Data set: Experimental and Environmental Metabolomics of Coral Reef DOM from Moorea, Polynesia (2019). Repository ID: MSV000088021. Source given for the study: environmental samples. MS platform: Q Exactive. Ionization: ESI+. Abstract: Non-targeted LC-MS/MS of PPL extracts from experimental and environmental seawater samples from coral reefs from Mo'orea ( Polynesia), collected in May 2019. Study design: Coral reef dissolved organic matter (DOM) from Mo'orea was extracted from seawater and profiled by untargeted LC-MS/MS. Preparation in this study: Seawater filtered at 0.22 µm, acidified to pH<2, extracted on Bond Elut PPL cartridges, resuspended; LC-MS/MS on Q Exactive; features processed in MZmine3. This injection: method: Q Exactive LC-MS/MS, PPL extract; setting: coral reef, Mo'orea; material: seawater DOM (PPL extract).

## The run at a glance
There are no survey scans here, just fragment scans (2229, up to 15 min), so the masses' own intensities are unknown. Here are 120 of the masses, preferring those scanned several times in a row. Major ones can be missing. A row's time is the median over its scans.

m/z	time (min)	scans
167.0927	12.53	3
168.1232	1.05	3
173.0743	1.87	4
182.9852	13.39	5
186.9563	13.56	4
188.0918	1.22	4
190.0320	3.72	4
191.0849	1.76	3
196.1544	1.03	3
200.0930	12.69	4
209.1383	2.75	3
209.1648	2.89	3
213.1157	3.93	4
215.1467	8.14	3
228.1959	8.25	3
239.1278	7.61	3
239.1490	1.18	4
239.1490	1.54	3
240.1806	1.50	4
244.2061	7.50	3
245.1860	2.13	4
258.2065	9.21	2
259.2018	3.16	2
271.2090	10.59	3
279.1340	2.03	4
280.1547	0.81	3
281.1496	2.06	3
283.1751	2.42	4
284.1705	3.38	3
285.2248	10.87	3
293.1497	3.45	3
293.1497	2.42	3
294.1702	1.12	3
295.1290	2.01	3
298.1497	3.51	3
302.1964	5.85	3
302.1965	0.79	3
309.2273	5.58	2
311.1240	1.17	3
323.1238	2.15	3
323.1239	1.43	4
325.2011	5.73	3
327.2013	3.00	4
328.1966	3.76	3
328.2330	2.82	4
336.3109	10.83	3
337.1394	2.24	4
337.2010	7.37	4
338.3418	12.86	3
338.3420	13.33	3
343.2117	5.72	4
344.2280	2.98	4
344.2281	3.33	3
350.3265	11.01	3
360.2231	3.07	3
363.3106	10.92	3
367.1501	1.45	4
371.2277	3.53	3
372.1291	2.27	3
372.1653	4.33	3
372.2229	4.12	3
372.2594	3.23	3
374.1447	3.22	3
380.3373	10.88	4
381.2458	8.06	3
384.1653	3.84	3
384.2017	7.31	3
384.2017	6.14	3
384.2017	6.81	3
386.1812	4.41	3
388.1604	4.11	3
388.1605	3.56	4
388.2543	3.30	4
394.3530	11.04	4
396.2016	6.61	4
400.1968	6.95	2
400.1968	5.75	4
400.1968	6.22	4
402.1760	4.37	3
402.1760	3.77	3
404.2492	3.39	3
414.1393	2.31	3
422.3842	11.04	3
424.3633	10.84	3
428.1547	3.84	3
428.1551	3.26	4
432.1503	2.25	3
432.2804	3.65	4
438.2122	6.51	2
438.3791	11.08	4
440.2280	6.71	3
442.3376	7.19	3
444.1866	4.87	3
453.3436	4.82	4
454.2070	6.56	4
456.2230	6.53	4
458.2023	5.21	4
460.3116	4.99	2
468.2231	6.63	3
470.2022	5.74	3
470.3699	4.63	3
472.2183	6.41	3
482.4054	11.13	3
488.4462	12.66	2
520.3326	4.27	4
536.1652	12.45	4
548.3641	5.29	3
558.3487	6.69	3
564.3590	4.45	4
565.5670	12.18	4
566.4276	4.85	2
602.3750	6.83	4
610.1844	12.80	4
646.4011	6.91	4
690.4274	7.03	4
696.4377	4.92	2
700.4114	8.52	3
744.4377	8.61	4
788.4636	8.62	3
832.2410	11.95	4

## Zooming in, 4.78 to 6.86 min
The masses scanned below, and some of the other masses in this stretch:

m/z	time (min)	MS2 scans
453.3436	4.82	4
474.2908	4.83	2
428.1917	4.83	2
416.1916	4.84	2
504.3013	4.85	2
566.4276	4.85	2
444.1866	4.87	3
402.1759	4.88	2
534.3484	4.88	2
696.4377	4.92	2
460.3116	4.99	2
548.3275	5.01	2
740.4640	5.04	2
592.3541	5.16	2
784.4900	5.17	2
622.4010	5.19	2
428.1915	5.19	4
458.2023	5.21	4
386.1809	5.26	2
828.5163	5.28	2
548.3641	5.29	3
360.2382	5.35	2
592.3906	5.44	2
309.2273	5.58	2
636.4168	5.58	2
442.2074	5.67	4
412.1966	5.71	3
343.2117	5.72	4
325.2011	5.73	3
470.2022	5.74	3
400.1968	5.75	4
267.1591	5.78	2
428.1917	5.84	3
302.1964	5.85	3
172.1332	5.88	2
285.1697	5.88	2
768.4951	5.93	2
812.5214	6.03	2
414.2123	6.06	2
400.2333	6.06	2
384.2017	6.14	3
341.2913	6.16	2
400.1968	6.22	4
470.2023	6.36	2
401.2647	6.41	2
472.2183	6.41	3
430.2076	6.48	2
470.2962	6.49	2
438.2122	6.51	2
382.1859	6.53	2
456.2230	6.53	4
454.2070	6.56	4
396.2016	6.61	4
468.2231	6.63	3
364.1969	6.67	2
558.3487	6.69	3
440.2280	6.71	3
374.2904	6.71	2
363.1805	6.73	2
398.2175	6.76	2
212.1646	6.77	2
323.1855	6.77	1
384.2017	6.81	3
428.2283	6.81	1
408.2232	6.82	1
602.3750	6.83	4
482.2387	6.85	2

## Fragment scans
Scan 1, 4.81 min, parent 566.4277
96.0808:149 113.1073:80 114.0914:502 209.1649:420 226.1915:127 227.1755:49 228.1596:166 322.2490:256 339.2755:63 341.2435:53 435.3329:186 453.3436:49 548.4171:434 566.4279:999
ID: [M+H]+ of C30H55N5O5; best candidate, uncertain: O=C1CCCCCNC(=O)CCCCCNC(=O)CCCCCNC(=O)CCCCCNC(=O)CCCCCN1.
Peaks:
  96.0808 C6H10N+
  113.1073 C6H13N2+
  114.0914 C6H12NO+
  209.1649 C12H21N2O+
  226.1915 C12H24N3O+
  227.1755 C12H23N2O2+
  228.1596 C12H22NO3+
  322.2490 C18H32N3O2+
  339.2755 C18H35N4O2+
  341.2435 C18H33N2O4+
  435.3329 C24H43N4O3+
  453.3436 C24H45N4O4+
  548.4171 C30H54N5O4+ (loss of H2O)
  566.4279 precursor
Candidates for C30H55N5O5 [M+H]+, with the chance of each:
  O=C1CCCCCNC(=O)CCCCCNC(=O)CCCCCNC(=O)CCCCCNC(=O)CCCCCN1 58%
  not listed 42%

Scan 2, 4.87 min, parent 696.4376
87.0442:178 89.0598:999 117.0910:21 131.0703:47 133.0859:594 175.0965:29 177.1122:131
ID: [M+NH4]+ of C30H62O16, probably HO-PEG15-OH, OCCOCCOCCOCCOCCOCCOCCOCCOCCOCCOCCOCCOCCOCCOCCO. Class: Organooxygen compounds.
Peaks:
  87.0442 C4H7O2+
  89.0598 C4H9O2+ (*CCOCCO)
  131.0703 C6H11O3+
  133.0859 C6H13O3+ (*CCOCCOCCO)
  177.1122 C8H17O4+ (*CCOCCOCCOCCO)
Candidates for C30H62O16 [M+NH4]+, with the chance of each:
  HO-PEG15-OH, OCCOCCOCCOCCOCCOCCOCCOCCOCCOCCOCCOCCOCCOCCOCCO 89%
  not listed 11%

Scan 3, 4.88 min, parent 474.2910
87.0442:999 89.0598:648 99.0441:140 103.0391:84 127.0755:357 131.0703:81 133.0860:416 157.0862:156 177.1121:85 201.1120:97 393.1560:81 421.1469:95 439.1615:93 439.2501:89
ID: Ion C20H44NO11+, likely [M+NH4]+ of C20H40O11; structure open. A better scan would help confirm this.
Peaks:
  87.0442 C4H7O2+
  89.0598 C4H9O2+
  99.0441 C5H7O2+
  103.0391 C4H7O3+
  127.0755 C7H11O2+
  131.0703 C6H11O3+
  133.0860 C6H13O3+
  157.0862 C8H13O3+
  177.1121 C8H17O4+
  201.1120 C10H17O4+

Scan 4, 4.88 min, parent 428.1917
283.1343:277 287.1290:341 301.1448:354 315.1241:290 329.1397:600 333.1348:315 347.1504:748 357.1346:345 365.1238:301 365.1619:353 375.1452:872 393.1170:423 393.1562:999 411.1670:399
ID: Ion C20H30NO9+, likely [M+NH4]+ of C20H26O9; structure open.

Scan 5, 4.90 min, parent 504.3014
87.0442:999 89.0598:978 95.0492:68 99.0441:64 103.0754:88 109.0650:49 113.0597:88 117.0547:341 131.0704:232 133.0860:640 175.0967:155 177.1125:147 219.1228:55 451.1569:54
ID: Ion C21H46NO12+, likely [M+NH4]+ of C21H42O12; structure open.
Peaks:
  87.0442 C4H7O2+
  89.0598 C4H9O2+
  95.0492 C6H7O+
  99.0441 C5H7O2+
  103.0754 C5H11O2+
  109.0650 C7H9O+
  113.0597 C6H9O2+
  117.0547 C5H9O3+
  131.0704 C6H11O3+
  133.0860 C6H13O3+
  175.0967 C8H15O4+
  177.1125 C8H17O4+
  219.1228 C10H19O5+
Candidates for C21H42O12 [M+NH4]+, with the chance of each:
  O=C(O)CCOCCOCCOCCOCCOCCOCCOCCOCCOCCO 13%
  COC(=O)COCCOCCOCCOCCOCCOCCOCCOCCOCCO 12%
  not listed 75%

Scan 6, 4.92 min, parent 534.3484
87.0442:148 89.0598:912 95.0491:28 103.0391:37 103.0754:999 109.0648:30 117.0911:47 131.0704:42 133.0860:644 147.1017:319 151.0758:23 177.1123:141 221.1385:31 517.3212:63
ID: [M+NH4]+ of C23H48O12, probably COCCOCCOCCOCCOCCOCCOCCOCCOCCOCCOCCO. Class: Organooxygen compounds.
Peaks:
  87.0442 C4H7O2+
  89.0598 C4H9O2+
  103.0754 C5H11O2+ (*CCOCCOC)
  117.0911 C6H13O2+
  131.0704 C6H11O3+
  133.0860 C6H13O3+
  147.1017 C7H15O3+ (*CCOCCOCCOC)
  177.1123 C8H17O4+
  517.3212 C23H49O12+ (loss of NH3)
Candidates for C23H48O12 [M+NH4]+, with the chance of each:
  COCCOCCOCCOCCOCCOCCOCCOCCOCCOCCOCCO 76%
  not listed 24%

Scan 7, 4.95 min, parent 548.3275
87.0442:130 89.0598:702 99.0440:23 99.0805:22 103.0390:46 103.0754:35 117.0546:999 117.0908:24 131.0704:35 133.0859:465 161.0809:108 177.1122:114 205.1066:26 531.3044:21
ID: [M+NH4]+ of C23H46O13, probably COC(=O)COCCOCCOCCOCCOCCOCCOCCOCCOCCOCCO.
Peaks:
  87.0442 C4H7O2+
  89.0598 C4H9O2+ (*CCOCCO)
  103.0390 C4H7O3+
  117.0546 C5H9O3+
  133.0859 C6H13O3+ (*CCOCCOCCO)
  161.0809 C7H13O4+
  177.1122 C8H17O4+ (*CCOCCOCCOCCO)
Candidates for C23H46O13 [M+NH4]+, with the chance of each:
  COC(=O)COCCOCCOCCOCCOCCOCCOCCOCCOCCOCCO 73%
  O=C(O)CCOCCOCCOCCOCCOCCOCCOCCOCCOCCOCCO 4%
  not listed 23%

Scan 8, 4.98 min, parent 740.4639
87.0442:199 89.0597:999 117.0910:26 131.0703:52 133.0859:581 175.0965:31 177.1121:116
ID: [M+NH4]+ of C32H66O17, probably HO-PEG16-OH, OCCOCCOCCOCCOCCOCCOCCOCCOCCOCCOCCOCCOCCOCCOCCOCCO. Class: Organooxygen compounds.
Peaks:
  87.0442 C4H7O2+
  89.0597 C4H9O2+ (*CCOCCO)
  131.0703 C6H11O3+
  133.0859 C6H13O3+ (*CCOCCOCCO)
  177.1121 C8H17O4+ (*CCOCCOCCOCCO)
Candidates for C32H66O17 [M+NH4]+, with the chance of each:
  HO-PEG16-OH, OCCOCCOCCOCCOCCOCCOCCOCCOCCOCCOCCOCCOCCOCCOCCOCCO 84%
  not listed 16%

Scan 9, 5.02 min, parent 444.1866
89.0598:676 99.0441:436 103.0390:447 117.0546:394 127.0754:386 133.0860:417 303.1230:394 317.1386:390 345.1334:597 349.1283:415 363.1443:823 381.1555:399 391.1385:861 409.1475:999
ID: Ion C20H30NO10+, likely [M+NH4]+ of C20H26O10; structure open.
Peaks:
  89.0598 C4H9O2+
  99.0441 C5H7O2+
  103.0390 C4H7O3+
  117.0546 C5H9O3+
  127.0754 C7H11O2+
  133.0860 C6H13O3+
  303.1230 C17H19O5+
  317.1386 C18H21O5+
  345.1334 C19H21O6+
  349.1283 C18H21O7+
  363.1443 C19H23O7+
  381.1555 C19H25O8+ (loss of CH5NO2)
  391.1385 C20H23O8+ (loss of 2 H2O + NH3)

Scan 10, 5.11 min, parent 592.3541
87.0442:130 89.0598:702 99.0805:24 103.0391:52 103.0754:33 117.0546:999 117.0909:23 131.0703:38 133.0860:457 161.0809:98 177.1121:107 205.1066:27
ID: [M+NH4]+ of C25H50O14, probably COC(=O)COCCOCCOCCOCCOCCOCCOCCOCCOCCOCCOCCO. Class: Carboxylic acids and derivatives.
Peaks:
  87.0442 C4H7O2+
  89.0598 C4H9O2+ (*CCOCCO)
  103.0391 C4H7O3+
  117.0546 C5H9O3+
  133.0860 C6H13O3+ (*CCOCCOCCO)
  161.0809 C7H13O4+
  177.1121 C8H17O4+ (*CCOCCOCCOCCO)
Candidates for C25H50O14 [M+NH4]+, with the chance of each:
  COC(=O)COCCOCCOCCOCCOCCOCCOCCOCCOCCOCCOCCO 74%
  not listed 26%

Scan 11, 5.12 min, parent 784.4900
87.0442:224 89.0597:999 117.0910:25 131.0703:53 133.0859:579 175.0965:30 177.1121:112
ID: [M+NH4]+ of C34H70O18, probably HO-PEG17-OH, OCCOCCOCCOCCOCCOCCOCCOCCOCCOCCOCCOCCOCCOCCOCCOCCOCCO. Class: Organooxygen compounds.
Peaks:
  87.0442 C4H7O2+
  89.0597 C4H9O2+ (*CCOCCO)
  131.0703 C6H11O3+
  133.0859 C6H13O3+ (*CCOCCOCCO)
  177.1121 C8H17O4+ (*CCOCCOCCOCCO)
Candidates for C34H70O18 [M+NH4]+, with the chance of each:
  HO-PEG17-OH, OCCOCCOCCOCCOCCOCCOCCOCCOCCOCCOCCOCCOCCOCCOCCOCCOCCO 87%
  not listed 13%

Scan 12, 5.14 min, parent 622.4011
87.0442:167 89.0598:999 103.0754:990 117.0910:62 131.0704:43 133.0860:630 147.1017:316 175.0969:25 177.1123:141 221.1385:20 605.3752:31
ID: [M+NH4]+ of C27H56O14; best candidate, uncertain: COCCOCCOCCOCCOCCOCCOCCOCCOCCOCCOCCOCCOCCO.
Peaks:
  87.0442 C4H7O2+
  89.0598 C4H9O2+
  103.0754 C5H11O2+
  117.0910 C6H13O2+
  131.0704 C6H11O3+
  133.0860 C6H13O3+
  147.1017 C7H15O3+
  177.1123 C8H17O4+
Candidates for C27H56O14 [M+NH4]+, with the chance of each:
  COCCOCCOCCOCCOCCOCCOCCOCCOCCOCCOCCOCCOCCO 65%
  not listed 35%

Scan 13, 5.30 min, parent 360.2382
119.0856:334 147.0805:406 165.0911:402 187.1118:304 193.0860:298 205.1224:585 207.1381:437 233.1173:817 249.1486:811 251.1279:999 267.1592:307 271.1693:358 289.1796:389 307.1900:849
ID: Ion C18H34NO6+, likely [M+NH4]+ of C18H30O6; structure open.
Peaks:
  119.0856 C9H11+
  147.0805 C10H11O+
  165.0911 C10H13O2+
  187.1118 C13H15O+
  193.0860 C11H13O3+
  249.1486 C15H21O3+
  267.1592 C15H23O4+
  271.1693 C18H23O2+
  289.1796 C18H25O3+
  307.1900 C18H27O4+ (loss of 2 H2O + NH3)

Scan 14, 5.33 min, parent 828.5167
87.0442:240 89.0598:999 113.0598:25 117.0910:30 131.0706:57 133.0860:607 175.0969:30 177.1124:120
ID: [M+NH4]+ of C36H74O19, probably OCCOCCOCCOCCOCCOCCOCCOCCOCCOCCOCCOCCOCCOCCOCCOCCOCCOCCO. Class: Organooxygen compounds.
Peaks:
  87.0442 C4H7O2+
  89.0598 C4H9O2+ (*CCOCCO)
  131.0706 C6H11O3+
  133.0860 C6H13O3+ (*CCOCCOCCO)
  177.1124 C8H17O4+ (*CCOCCOCCOCCO)
Candidates for C36H74O19 [M+NH4]+, with the chance of each:
  OCCOCCOCCOCCOCCOCCOCCOCCOCCOCCOCCOCCOCCOCCOCCOCCOCCOCCO 70%
  not listed 30%

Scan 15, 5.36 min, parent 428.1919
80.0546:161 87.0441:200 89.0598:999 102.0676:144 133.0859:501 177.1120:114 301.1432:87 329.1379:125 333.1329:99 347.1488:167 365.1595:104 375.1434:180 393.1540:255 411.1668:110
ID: Ion C20H30NO9+, likely [M+NH4]+ of C20H26O9; structure open. A better scan would help confirm this.
Peaks:
  87.0441 C4H7O2+
  89.0598 C4H9O2+
  133.0859 C6H13O3+
  177.1120 C8H17O4+
  301.1432 C18H21O4+
  329.1379 C19H21O5+
  333.1329 C18H21O6+
  347.1488 C19H23O6+
  365.1595 C19H25O7+ (loss of CH5NO2)
  375.1434 C20H23O7+ (loss of 2 H2O + NH3)
  393.1540 C20H25O8+ (loss of H2O + NH3)

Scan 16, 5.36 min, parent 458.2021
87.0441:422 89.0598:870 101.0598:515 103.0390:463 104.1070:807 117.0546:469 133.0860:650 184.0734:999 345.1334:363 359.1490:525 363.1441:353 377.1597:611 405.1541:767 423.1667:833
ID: Fragments with one fitting formula: 133.0860 C6H13O3+, 117.0546 C5H9O3+, 104.1070 C5H14NO+, 103.0390 C4H7O3+, 101.0598 C5H9O2+, 89.0598 C4H9O2+, 87.0441 C4H7O2+. Commonly read as 133.0860 (polyethylene glycol unit), 104.1070 (choline), 89.0598 (polyethylene glycol unit), though other structures fit.

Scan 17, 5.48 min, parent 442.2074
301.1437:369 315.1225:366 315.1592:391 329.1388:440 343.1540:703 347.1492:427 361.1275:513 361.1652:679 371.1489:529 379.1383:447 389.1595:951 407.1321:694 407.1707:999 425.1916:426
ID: Ion C21H32NO9+, likely [M+NH4]+ of C21H28O9; structure open.
Peaks:
  301.1437 C18H21O4+
  315.1225 C18H19O5+
  315.1592 C19H23O4+
  329.1388 C19H21O5+
  343.1540 C20H23O5+
  347.1492 C19H23O6+
  361.1275 C19H21O7+
  361.1652 C20H25O6+
  371.1489 C21H23O6+
  379.1383 C19H23O8+
  389.1595 C21H25O7+ (loss of 2 H2O + NH3)
  407.1707 C21H27O8+ (loss of H2O + NH3)

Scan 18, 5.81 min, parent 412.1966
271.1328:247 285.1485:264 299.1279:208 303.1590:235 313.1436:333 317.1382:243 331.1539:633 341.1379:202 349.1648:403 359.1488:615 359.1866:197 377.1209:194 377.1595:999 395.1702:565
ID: Ion C20H30NO8+, likely [M+NH4]+ of C20H26O8; structure open.
Peaks:
  271.1328 C17H19O3+
  285.1485 C18H21O3+
  299.1279 C18H19O4+
  303.1590 C18H23O4+
  313.1436 C19H21O4+
  317.1382 C18H21O5+
  331.1539 C19H23O5+
  341.1379 C20H21O5+
  349.1648 C19H25O6+ (loss of CH5NO2)
  359.1488 C20H23O6+ (loss of 2 H2O + NH3)
  377.1595 C20H25O7+ (loss of H2O + NH3)
  395.1702 C20H27O8+ (loss of NH3)

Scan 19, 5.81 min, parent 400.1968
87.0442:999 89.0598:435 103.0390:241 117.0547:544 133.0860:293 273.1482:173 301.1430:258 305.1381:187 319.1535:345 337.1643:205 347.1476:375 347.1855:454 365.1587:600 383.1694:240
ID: Ion C19H30NO8+, likely [M+NH4]+ of C19H26O8; structure open.
Peaks:
  87.0442 C4H7O2+
  89.0598 C4H9O2+
  103.0390 C4H7O3+
  117.0547 C5H9O3+
  133.0860 C6H13O3+
  273.1482 C17H21O3+
  301.1430 C18H21O4+
  305.1381 C17H21O5+
  319.1535 C18H23O5+
  337.1643 C18H25O6+ (loss of CH5NO2)
  365.1587 C19H25O7+ (loss of H2O + NH3)
  383.1694 C19H27O8+ (loss of NH3)

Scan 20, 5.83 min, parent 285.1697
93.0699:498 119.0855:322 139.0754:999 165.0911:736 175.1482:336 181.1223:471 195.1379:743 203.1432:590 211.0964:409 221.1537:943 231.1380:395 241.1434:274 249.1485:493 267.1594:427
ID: Ion formula C15H25O5+; adduct and structure open.
Peaks:
  93.0699 C7H9+
  119.0855 C9H11+
  139.0754 C8H11O2+
  165.0911 C10H13O2+
  175.1482 C13H19+
  181.1223 C11H17O2+
  195.1379 C12H19O2+ (loss of C3H6O3)
  203.1432 C14H19O+
  211.0964 C11H15O4+ (loss of C4H10O)
  221.1537 C14H21O2+ (loss of CH2O2 + H2O)
  231.1380 C15H19O2+ (loss of 3 H2O)
  241.1434 C13H21O4+ (loss of C2H4O)
  249.1485 C15H21O3+ (loss of 2 H2O)
  267.1594 C15H23O4+ (loss of H2O)

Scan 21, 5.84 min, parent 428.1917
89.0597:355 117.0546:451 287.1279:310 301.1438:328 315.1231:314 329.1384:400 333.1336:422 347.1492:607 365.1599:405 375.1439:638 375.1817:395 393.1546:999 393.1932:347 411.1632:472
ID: Ion C20H30NO9+, likely [M+NH4]+ of C20H26O9; structure open.
Peaks:
  89.0597 C4H9O2+
  117.0546 C5H9O3+
  287.1279 C17H19O4+
  301.1438 C18H21O4+
  315.1231 C18H19O5+
  329.1384 C19H21O5+
  333.1336 C18H21O6+
  347.1492 C19H23O6+
  365.1599 C19H25O7+ (loss of CH5NO2)
  375.1439 C20H23O7+ (loss of 2 H2O + NH3)
  393.1546 C20H25O8+ (loss of H2O + NH3)

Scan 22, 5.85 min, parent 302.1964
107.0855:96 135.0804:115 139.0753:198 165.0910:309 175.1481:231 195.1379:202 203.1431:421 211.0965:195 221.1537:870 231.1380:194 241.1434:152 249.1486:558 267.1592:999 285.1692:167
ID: Ion C15H28NO5+, likely [M+NH4]+ of C15H24O5; structure open.
Peaks:
  107.0855 C8H11+
  135.0804 C9H11O+
  139.0753 C8H11O2+
  165.0910 C10H13O2+
  175.1481 C13H19+
  195.1379 C12H19O2+
  203.1431 C14H19O+
  221.1537 C14H21O2+
  231.1380 C15H19O2+
  241.1434 C13H21O4+ (loss of C2H7NO)
  249.1486 C15H21O3+ (loss of 2 H2O + NH3)
  267.1592 C15H23O4+ (loss of H2O + NH3)
  285.1692 C15H25O5+ (loss of NH3)

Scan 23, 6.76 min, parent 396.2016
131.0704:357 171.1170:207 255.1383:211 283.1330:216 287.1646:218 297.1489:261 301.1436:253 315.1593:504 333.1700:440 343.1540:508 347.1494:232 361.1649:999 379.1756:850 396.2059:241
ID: Ion C20H30NO7+, likely [M+NH4]+ of C20H26O7; structure open.
Peaks:
  131.0704 C6H11O3+
  171.1170 C13H15+
  255.1383 C17H19O2+
  283.1330 C18H19O3+
  287.1646 C18H23O3+
  297.1489 C19H21O3+
  301.1436 C18H21O4+
  315.1593 C19H23O4+
  333.1700 C19H25O5+ (loss of CH5NO2)
  343.1540 C20H23O5+ (loss of 2 H2O + NH3)
  347.1494 C19H23O6+
  361.1649 C20H25O6+ (loss of H2O + NH3)
  379.1756 C20H27O7+ (loss of NH3)
  396.2059 precursor

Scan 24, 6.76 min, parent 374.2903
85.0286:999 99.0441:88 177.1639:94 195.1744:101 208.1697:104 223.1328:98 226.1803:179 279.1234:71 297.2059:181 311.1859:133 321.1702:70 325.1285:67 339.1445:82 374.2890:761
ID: [M+H]+ of CAR 13:0;O, C20H39NO5 (rule-based lipid annotation).
Peaks:
  85.0286 C4H5O2+
  99.0441 C5H7O2+
  177.1639 C13H21+
  195.1744 C13H23O+
  226.1803 C13H24NO2+
  297.2059 C17H29O4+
  374.2890 precursor

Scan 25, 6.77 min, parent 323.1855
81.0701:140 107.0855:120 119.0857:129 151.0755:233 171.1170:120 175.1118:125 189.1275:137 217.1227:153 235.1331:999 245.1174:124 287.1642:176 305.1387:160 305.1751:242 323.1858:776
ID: Ion formula C18H27O5+; adduct and structure open.
Peaks:
  81.0701 C6H9+
  107.0855 C8H11+
  119.0857 C9H11+
  151.0755 C9H11O2+
  171.1170 C13H15+
  175.1118 C12H15O+
  189.1275 C13H17O+
  217.1227 C14H17O2+
  235.1331 C14H19O3+ (loss of C4H8O2)
  245.1174 C15H17O3+
  287.1642 C18H23O3+ (loss of 2 H2O)
  305.1751 C18H25O4+ (loss of H2O)
  323.1858 precursor

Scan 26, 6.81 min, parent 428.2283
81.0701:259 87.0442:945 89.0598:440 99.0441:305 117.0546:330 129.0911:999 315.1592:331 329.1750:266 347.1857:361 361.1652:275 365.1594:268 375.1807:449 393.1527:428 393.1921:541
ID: Ion C21H34NO8+, likely [M+NH4]+ of C21H30O8; structure open.
Peaks:
  81.0701 C6H9+
  87.0442 C4H7O2+
  89.0598 C4H9O2+
  99.0441 C5H7O2+
  117.0546 C5H9O3+
  129.0911 C7H13O2+
  315.1592 C19H23O4+
  329.1750 C20H25O4+
  347.1857 C20H27O5+
  361.1652 C20H25O6+
  365.1594 C19H25O7+
  375.1807 C21H27O6+ (loss of 2 H2O + NH3)
  393.1921 C21H29O7+ (loss of H2O + NH3)

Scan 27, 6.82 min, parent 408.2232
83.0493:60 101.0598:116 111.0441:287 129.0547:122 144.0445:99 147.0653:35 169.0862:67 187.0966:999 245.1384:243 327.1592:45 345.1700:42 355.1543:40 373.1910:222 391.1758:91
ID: Ion C18H34NO9+, likely [M+NH4]+ of C18H30O9; structure open. Class: Carboxylic acids and derivatives.
Peaks:
  83.0493 C5H7O+
  101.0598 C5H9O2+
  111.0441 C6H7O2+
  129.0547 C6H9O3+
  169.0862 C9H13O3+
  187.0966 C9H15O4+
  245.1384 C12H21O5+
Candidates for C18H30O9 [M+NH4]+, with the chance of each:
  CC(COC(=O)CCCCC(=O)O)OCC(C)OC(=O)CCCCC(=O)O 19%
  CC(COCC(C)OC(=O)CCCCC(=O)O)OC(=O)CCCCC(=O)O (in silico) 8%
  not listed 73%

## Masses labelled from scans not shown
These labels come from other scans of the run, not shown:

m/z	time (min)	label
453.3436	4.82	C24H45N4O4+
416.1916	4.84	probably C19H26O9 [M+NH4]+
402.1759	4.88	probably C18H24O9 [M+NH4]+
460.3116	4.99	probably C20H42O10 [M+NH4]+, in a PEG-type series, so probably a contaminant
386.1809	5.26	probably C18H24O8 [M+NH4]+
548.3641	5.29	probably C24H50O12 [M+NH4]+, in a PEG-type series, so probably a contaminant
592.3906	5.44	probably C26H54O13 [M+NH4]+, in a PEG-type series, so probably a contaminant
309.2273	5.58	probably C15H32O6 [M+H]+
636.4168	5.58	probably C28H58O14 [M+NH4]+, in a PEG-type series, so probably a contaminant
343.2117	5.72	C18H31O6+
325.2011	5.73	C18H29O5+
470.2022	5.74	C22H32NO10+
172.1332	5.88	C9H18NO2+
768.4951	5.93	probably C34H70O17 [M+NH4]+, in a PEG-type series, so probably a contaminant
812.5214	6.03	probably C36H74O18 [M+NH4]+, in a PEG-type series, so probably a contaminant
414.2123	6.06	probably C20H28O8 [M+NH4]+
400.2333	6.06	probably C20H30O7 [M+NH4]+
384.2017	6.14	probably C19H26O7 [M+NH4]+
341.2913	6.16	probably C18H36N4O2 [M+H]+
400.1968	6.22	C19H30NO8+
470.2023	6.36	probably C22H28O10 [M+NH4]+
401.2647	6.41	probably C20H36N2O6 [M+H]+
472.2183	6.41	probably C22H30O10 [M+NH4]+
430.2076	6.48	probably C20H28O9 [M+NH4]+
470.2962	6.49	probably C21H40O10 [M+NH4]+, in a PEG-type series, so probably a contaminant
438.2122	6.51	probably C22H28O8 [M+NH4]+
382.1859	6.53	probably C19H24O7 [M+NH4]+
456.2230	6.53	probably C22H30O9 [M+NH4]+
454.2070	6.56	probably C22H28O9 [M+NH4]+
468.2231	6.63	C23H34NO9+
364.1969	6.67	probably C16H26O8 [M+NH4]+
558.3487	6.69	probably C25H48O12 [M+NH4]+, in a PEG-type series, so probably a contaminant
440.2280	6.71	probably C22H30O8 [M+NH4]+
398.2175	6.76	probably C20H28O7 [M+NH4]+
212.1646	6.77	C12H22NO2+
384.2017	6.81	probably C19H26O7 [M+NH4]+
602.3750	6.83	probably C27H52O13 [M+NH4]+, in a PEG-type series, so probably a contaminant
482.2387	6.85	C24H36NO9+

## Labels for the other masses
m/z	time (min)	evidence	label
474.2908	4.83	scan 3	probably C20H40O11 [M+NH4]+, in a PEG-type series, so probably a contaminant
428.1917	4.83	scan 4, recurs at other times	probably C20H26O9 [M+NH4]+ (perhaps background, or a peak's tail)
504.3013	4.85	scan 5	probably C21H42O12 [M+NH4]+, in a PEG-type series, so probably a contaminant
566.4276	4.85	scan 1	tentatively O=C1CCCCCNC(=O)CCCCCNC(=O)CCCCCNC(=O)CCCCCNC(=O)CCCCCN1, C30H55N5O5 [M+H]+, usually a lab contaminant
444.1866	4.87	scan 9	probably C20H26O10 [M+NH4]+
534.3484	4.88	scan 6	likely COCCOCCOCCOCCOCCOCCOCCOCCOCCOCCOCCO, C23H48O12 [M+NH4]+, usually a lab contaminant
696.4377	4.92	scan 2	likely HO-PEG15-OH, C30H62O16 [M+NH4]+, usually a lab contaminant
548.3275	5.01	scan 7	likely COC(=O)COCCOCCOCCOCCOCCOCCOCCOCCOCCOCCO, C23H46O13 [M+NH4]+, usually a lab contaminant
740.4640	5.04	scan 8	likely HO-PEG16-OH, C32H66O17 [M+NH4]+, usually a lab contaminant
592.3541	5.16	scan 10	likely COC(=O)COCCOCCOCCOCCOCCOCCOCCOCCOCCOCCOCCO, C25H50O14 [M+NH4]+, usually a lab contaminant
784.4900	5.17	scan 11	likely HO-PEG17-OH, C34H70O18 [M+NH4]+, usually a lab contaminant
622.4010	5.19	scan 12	tentatively COCCOCCOCCOCCOCCOCCOCCOCCOCCOCCOCCOCCOCCO, C27H56O14 [M+NH4]+, usually a lab contaminant
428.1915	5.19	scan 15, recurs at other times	probably C20H26O9 [M+NH4]+ (perhaps background, or a peak's tail)
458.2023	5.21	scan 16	unknown
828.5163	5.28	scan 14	likely OCCOCCOCCOCCOCCOCCOCCOCCOCCOCCOCCOCCOCCOCCOCCOCCOCCOCCO, C36H74O19 [M+NH4]+, usually a lab contaminant
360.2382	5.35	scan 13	probably C18H30O6 [M+NH4]+
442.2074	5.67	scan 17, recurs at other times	probably C21H28O9 [M+NH4]+ (perhaps background, or a peak's tail)
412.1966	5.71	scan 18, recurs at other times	probably C20H26O8 [M+NH4]+ (perhaps background, or a peak's tail)
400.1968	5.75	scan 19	probably C19H26O8 [M+NH4]+
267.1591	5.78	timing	probably [M+H-H2O]+ of the molecule that gives 302.1964 (C15H24O5)
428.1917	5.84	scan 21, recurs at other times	probably C20H26O9 [M+NH4]+ (perhaps background, or a peak's tail)
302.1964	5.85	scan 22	probably C15H24O5 [M+NH4]+
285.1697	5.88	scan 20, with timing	probably [M+H]+ of the molecule that gives 302.1964 (C15H24O5)
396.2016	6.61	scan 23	probably C20H26O7 [M+NH4]+
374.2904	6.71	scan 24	CAR 13:0;O, C20H39NO5 [M+H]+
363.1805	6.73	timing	probably [M+H-H2O]+ of the molecule that gives 398.2175 (C20H28O7)
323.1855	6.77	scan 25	C18H27O5+
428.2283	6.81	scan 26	probably C21H30O8 [M+NH4]+
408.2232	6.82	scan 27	probably C18H30O9 [M+NH4]+

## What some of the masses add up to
- At 5.85 min, 3 masses probably come from one molecule, C15H24O5: 302.1964 [M+NH4]+, 285.1697 [M+H]+ and 267.1591 [M+H-H2O]+.
- At 6.76 min, 2 masses probably come from one molecule, C20H28O7: 398.2175 [M+NH4]+ and 363.1805 [M+H-H2O]+.